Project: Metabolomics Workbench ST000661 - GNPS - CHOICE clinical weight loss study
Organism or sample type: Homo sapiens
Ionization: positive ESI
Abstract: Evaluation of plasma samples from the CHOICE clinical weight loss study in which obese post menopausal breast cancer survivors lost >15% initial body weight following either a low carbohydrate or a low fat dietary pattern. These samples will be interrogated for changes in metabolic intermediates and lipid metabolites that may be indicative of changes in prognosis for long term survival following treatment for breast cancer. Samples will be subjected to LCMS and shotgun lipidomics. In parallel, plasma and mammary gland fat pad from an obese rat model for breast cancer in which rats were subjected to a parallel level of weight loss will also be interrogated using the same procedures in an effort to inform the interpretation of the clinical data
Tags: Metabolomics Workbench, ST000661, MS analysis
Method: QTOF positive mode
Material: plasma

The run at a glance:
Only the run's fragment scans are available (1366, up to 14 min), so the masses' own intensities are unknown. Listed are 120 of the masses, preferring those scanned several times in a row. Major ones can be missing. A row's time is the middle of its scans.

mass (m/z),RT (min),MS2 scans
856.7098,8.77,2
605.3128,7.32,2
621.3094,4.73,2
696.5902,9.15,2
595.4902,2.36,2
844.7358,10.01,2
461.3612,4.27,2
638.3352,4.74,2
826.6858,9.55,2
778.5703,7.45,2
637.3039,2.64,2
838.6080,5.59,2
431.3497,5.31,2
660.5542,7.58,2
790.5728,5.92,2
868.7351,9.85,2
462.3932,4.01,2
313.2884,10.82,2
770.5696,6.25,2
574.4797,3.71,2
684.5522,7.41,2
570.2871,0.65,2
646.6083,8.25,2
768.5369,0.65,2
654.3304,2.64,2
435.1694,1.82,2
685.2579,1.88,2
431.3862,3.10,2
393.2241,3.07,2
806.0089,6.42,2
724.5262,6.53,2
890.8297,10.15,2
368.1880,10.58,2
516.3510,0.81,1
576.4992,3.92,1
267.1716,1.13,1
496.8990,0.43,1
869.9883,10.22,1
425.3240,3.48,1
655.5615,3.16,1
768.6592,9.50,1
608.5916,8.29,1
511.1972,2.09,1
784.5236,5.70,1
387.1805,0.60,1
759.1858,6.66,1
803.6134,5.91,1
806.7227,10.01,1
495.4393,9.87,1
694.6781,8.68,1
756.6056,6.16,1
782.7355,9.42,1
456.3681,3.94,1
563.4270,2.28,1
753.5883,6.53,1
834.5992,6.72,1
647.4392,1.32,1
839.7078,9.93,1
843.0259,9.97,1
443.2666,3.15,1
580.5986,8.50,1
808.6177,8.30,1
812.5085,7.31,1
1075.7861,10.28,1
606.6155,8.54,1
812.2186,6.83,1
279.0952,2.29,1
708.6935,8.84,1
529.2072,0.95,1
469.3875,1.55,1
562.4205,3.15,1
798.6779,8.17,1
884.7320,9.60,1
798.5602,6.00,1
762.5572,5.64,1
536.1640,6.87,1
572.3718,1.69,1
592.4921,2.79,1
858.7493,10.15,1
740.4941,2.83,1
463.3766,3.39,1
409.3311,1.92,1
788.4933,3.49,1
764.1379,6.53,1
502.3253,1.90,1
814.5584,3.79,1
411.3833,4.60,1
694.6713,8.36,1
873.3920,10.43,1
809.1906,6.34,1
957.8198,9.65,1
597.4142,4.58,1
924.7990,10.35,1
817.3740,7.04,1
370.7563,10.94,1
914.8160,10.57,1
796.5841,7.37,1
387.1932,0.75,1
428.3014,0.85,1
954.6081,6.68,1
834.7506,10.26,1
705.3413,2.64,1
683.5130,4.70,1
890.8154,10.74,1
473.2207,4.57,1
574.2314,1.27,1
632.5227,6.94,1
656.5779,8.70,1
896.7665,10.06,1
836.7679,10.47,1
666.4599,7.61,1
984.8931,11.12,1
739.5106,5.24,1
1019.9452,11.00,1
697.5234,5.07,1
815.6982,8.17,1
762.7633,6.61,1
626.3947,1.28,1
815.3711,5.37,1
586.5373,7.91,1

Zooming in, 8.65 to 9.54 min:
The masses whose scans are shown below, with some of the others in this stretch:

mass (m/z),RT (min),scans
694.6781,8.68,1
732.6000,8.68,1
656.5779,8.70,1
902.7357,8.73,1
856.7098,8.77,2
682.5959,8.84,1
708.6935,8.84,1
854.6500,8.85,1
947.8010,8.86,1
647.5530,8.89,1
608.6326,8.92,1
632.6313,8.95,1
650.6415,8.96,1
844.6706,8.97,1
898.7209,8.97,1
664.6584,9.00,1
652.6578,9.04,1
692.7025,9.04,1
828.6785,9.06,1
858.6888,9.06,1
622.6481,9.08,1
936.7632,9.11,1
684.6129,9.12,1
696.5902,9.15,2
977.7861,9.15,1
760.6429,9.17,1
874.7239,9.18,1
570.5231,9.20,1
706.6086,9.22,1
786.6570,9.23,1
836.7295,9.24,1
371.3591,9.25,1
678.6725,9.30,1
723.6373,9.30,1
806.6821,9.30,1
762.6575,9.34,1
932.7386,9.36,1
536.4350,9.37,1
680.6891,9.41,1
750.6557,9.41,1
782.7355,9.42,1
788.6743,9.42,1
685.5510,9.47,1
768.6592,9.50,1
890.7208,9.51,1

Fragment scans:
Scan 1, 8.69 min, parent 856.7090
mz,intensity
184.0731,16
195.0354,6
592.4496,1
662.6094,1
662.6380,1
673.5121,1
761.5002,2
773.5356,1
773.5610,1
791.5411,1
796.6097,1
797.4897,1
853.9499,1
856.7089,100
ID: Level 3: PC O-42:2 | C50H98NO7P | [M+H]+.
Fragment ions:
- 856.7089 C50H99NO7P+ precursor
- 662.6094 C42H80NO4+
- 184.0731 C5H15NO4P+

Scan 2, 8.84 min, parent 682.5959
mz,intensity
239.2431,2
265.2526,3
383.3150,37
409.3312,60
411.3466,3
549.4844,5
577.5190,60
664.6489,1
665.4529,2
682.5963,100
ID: Lipid: TG 38:1 (C41H76O6, [M+NH4]+).
Fragment ions:
- 682.5963 C41H80NO6+ precursor
- 577.5190 C37H69O4+
- 411.3466 C25H47O4+
- 409.3312 C25H45O4+
- 383.3150 C23H43O4+
- 265.2526 C18H33O+

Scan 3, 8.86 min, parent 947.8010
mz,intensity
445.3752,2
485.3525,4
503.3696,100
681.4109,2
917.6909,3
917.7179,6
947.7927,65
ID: Best ion formula, uncertain: C57H107N2O8+. Another ion of the same compound would help confirm this. Estimated probability 0.75.

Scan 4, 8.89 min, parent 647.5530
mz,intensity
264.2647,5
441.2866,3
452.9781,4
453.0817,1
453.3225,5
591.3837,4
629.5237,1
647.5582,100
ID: Best ion formula, uncertain: C39H76NaO5+. Another ion of the same compound would help confirm this.

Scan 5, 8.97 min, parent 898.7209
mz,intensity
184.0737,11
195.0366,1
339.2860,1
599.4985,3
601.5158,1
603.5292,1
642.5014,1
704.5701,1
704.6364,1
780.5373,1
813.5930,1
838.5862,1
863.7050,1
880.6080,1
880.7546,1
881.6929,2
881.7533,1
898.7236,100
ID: [M+H]+ of PC 44:2, C52H100NO8P (rule-based lipid annotation).
Fragment ions:
- 898.7236 C52H101NO8P+ precursor
- 184.0737 C5H15NO4P+

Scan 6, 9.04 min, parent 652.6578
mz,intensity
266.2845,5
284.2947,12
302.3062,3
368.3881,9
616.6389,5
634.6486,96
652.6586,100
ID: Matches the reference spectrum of Cer 42:0;O2: C42H85NO3, ion [M+H]+.
Fragment ions:
- 652.6586 C42H86NO3+ precursor
- 634.6486 C42H84NO2+ loss of H2O
- 616.6389 C42H82NO+ loss of 2 H2O
- 368.3881 C24H50NO+
- 302.3062 C18H40NO2+
- 284.2947 C18H38NO+
- 266.2845 C18H36N+

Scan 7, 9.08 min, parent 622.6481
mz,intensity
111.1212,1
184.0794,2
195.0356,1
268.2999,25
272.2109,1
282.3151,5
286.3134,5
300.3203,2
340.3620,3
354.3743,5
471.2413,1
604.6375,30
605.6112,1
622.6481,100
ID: Likely formula C41H83NO2 ([M+H]+, ion C41H84NO2+). Estimated probability 0.97. Class: Fatty Acyls.
Fragment ions:
- 622.6481 C41H84NO2+ precursor
- 604.6375 C41H82NO+ loss of H2O
- 354.3743 C23H48NO+
- 282.3151 C19H40N+
- 268.2999 C18H38N+
Candidates for C41H83NO2 [M+H]+, with the chance of each:
- CCCCCCCCCCCCCCCCCCCCCCC(=O)NC(C)C(O)CCCCCCCCCCCCCCC (in silico), p=0.19
- none of these, p=0.81

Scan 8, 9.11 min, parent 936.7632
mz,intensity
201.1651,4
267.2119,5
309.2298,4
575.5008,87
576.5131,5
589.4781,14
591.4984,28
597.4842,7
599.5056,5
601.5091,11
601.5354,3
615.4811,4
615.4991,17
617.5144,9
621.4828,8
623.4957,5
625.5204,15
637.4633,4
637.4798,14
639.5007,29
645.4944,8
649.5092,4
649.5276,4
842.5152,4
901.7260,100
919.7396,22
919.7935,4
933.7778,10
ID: Best ion formula, uncertain: C59H102NO7+.
Fragment ions:
- 919.7396 C59H99O7+ loss of NH3
- 901.7260 C59H97O6+ loss of H2O + NH3
- 639.5007 C41H67O5+
- 637.4798 C41H65O5+
- 625.5204 C41H69O4+
- 617.5144 C39H69O5+
- 615.4991 C39H67O5+
- 601.5091 C38H67NO4+•
- 599.5056 C39H67O4+
- 591.4984 C37H67O5+
- 576.5131 C40H66NO+
- 575.5008 C37H67O4+
- 267.2119 C20H27+

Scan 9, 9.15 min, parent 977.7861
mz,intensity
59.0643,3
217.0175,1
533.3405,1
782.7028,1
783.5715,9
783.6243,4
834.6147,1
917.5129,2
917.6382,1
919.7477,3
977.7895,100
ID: Best ion formula, uncertain: C61H105N2O7+. Another ion of the same compound would help confirm this.

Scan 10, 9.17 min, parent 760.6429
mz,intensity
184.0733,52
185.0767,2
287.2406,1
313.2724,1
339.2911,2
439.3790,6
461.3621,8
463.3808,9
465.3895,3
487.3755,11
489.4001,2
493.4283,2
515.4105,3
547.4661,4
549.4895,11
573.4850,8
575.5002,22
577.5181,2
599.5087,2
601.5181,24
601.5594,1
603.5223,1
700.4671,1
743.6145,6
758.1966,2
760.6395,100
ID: [M+NH4]+ of TG 44:4, C47H82O6 (rule-based lipid annotation).
Fragment ions:
- 760.6395 C47H86NO6+ precursor
- 601.5181 C39H69O4+
- 573.4850 C37H65O4+
- 549.4895 C35H65O4+
- 515.4105 C33H55O4+
- 463.3808 C29H51O4+
- 461.3621 C29H49O4+
- 439.3790 C27H51O4+

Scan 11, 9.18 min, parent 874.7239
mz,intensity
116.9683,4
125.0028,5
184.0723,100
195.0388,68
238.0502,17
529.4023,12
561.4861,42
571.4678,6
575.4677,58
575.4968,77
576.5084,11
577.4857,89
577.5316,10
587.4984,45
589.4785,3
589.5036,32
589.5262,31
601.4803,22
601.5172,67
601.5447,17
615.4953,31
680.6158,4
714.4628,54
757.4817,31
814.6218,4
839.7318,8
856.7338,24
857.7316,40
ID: Level 3: PC 42:0 | C50H100NO8P | [M+H]+.
Fragment ions:
- 577.5316 C34H74O4P+
- 576.5084 C37H68O4+•
- 529.4023 C30H58O5P+

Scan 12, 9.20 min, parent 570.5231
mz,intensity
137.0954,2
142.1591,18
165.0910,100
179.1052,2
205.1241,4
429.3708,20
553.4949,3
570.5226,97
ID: Composition C38H68NO2+; not identified further. Estimated probability 0.94. Class: Prenol lipids.
Fragment ions:
- 570.5226 C38H68NO2+ precursor
- 429.3708 C29H49O2+
- 165.0910 C10H13O2+
- 142.1591 C9H20N+

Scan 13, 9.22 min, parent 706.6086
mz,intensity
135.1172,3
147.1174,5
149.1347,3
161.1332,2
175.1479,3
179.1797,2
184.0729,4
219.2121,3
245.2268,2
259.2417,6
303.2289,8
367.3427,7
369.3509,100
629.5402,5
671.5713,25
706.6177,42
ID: [M+NH4]+ of CE 20:4;O, C47H76O3. Estimated probability 0.97.
Fragment ions:
- 706.6177 C47H80NO3+ precursor
- 369.3509 C27H45+
- 259.2417 C19H31+
- 147.1174 C11H15+

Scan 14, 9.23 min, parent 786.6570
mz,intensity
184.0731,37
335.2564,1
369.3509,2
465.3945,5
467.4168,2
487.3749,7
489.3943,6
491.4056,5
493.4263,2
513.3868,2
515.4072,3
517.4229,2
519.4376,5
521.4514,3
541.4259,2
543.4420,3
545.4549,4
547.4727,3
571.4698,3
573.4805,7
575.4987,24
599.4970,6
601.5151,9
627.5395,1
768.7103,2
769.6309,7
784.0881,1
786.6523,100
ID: Lipid: TG 46:5 (C49H84O6, [M+NH4]+).
Fragment ions:
- 786.6523 C49H88NO6+ precursor
- 769.6309 C49H85O6+ loss of NH3
- 571.4698 C37H63O4+
- 547.4727 C35H63O4+
- 545.4549 C35H61O4+
- 543.4420 C35H59O4+
- 541.4259 C35H57O4+
- 517.4229 C33H57O4+
- 515.4072 C33H55O4+
- 493.4263 C31H57O4+
- 489.3943 C31H53O4+
- 465.3945 C29H53O4+
- 369.3509 C27H45+

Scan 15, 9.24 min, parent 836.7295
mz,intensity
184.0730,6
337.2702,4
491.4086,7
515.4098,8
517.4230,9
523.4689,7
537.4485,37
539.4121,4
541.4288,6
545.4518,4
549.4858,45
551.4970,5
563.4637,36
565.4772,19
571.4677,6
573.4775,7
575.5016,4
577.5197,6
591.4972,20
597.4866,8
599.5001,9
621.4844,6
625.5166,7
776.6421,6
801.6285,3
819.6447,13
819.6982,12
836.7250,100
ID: Composition C51H98NO7+; not identified further. A better scan would help confirm this.

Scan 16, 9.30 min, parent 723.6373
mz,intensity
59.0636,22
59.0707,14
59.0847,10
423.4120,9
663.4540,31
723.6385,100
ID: Best ion formula, uncertain: C47H83N2O3+. Another ion of the same compound would help confirm this.

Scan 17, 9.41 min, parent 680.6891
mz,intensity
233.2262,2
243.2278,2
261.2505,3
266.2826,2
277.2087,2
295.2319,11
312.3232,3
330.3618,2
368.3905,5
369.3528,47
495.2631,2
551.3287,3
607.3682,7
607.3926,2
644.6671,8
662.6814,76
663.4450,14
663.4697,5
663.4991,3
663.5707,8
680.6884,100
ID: Likely formula C44H89NO3 ([M+H]+, ion C44H90NO3+). Estimated probability 0.93.
Fragment ions:
- 680.6884 C44H90NO3+ precursor
- 662.6814 C44H88NO2+ loss of H2O
- 369.3528 C27H45+
- 368.3905 C24H50NO+

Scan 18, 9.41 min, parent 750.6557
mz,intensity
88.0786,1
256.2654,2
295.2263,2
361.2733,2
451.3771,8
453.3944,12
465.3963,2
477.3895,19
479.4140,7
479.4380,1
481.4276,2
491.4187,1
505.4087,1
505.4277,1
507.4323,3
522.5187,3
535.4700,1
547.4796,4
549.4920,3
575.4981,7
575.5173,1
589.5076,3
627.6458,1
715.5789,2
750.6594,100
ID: Composition C46H88NO6+; not identified further.

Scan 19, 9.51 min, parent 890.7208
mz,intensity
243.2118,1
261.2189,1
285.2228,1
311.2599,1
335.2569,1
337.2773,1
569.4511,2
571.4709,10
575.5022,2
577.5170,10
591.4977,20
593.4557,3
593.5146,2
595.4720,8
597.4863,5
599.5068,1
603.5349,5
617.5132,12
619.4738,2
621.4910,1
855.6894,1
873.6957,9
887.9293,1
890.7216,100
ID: triacylglycerol; TG 54:9; C57H92O6; [M+NH4]+.
Fragment ions:
- 890.7216 C57H96NO6+ precursor
- 873.6957 C57H93O6+ loss of NH3
- 621.4910 C41H65O4+
- 619.4738 C41H63O4+
- 617.5132 C39H69O5+
- 603.5349 C39H71O4+
- 597.4863 C39H65O4+
- 595.4720 C39H63O4+
- 593.5146 C37H69O5+
- 593.4557 C39H61O4+
- 591.4977 C37H67O5+
- 577.5170 C37H69O4+
- 575.5022 C37H67O4+
- 571.4709 C37H63O4+

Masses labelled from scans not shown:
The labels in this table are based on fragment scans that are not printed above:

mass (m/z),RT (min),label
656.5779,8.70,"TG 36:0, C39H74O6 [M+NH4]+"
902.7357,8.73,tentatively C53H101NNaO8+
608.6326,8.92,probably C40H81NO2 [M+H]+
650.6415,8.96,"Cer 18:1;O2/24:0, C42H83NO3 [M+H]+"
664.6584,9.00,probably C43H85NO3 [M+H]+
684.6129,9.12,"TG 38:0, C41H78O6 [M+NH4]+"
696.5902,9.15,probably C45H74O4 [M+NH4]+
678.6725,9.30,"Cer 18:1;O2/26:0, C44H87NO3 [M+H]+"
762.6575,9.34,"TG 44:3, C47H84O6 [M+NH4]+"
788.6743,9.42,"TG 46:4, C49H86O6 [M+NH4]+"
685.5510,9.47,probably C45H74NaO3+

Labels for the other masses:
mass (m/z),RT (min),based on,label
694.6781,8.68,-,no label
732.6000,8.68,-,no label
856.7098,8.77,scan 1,"PC O-42:2, C50H98NO7P [M+H]+"
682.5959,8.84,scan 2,"TG 38:1, C41H76O6 [M+NH4]+"
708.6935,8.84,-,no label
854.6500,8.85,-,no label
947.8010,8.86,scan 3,tentatively C57H107N2O8+
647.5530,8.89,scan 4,tentatively C39H76NaO5+
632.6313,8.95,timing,probably [M+H-H2O]+ of the molecule that gives 650.6415 (Cer 18:1;O2/24:0)
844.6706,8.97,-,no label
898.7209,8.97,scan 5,"PC 44:2, C52H100NO8P [M+H]+"
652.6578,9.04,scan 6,"putatively Cer 42:0;O2, C42H85NO3 [M+H]+"
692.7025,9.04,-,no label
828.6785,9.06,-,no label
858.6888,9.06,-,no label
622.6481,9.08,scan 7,probably C41H83NO2 [M+H]+
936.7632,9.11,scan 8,tentatively C59H102NO7+
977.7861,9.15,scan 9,tentatively C61H105N2O7+
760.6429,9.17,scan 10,"TG 44:4, C47H82O6 [M+NH4]+"
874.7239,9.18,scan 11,"PC 42:0, C50H100NO8P [M+H]+"
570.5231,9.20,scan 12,C38H68NO2+
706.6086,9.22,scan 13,"CE 20:4;O, C47H76O3 [M+NH4]+"
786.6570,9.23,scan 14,"TG 46:5, C49H84O6 [M+NH4]+"
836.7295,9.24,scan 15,probably C51H98NO7+
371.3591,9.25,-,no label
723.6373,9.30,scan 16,tentatively C47H83N2O3+
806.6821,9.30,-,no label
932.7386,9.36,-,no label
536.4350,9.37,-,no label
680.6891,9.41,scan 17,probably C44H89NO3 [M+H]+
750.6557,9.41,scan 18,probably C46H88NO6+
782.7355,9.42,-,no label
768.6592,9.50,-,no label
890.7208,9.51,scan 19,"TG 54:9, C57H92O6 [M+NH4]+"

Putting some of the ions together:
- At 8.96 min, 2 masses probably come from one molecule, Cer 18:1;O2/24:0 (C42H83NO3): 650.6415 [M+H]+ and 632.6313 [M+H-H2O]+.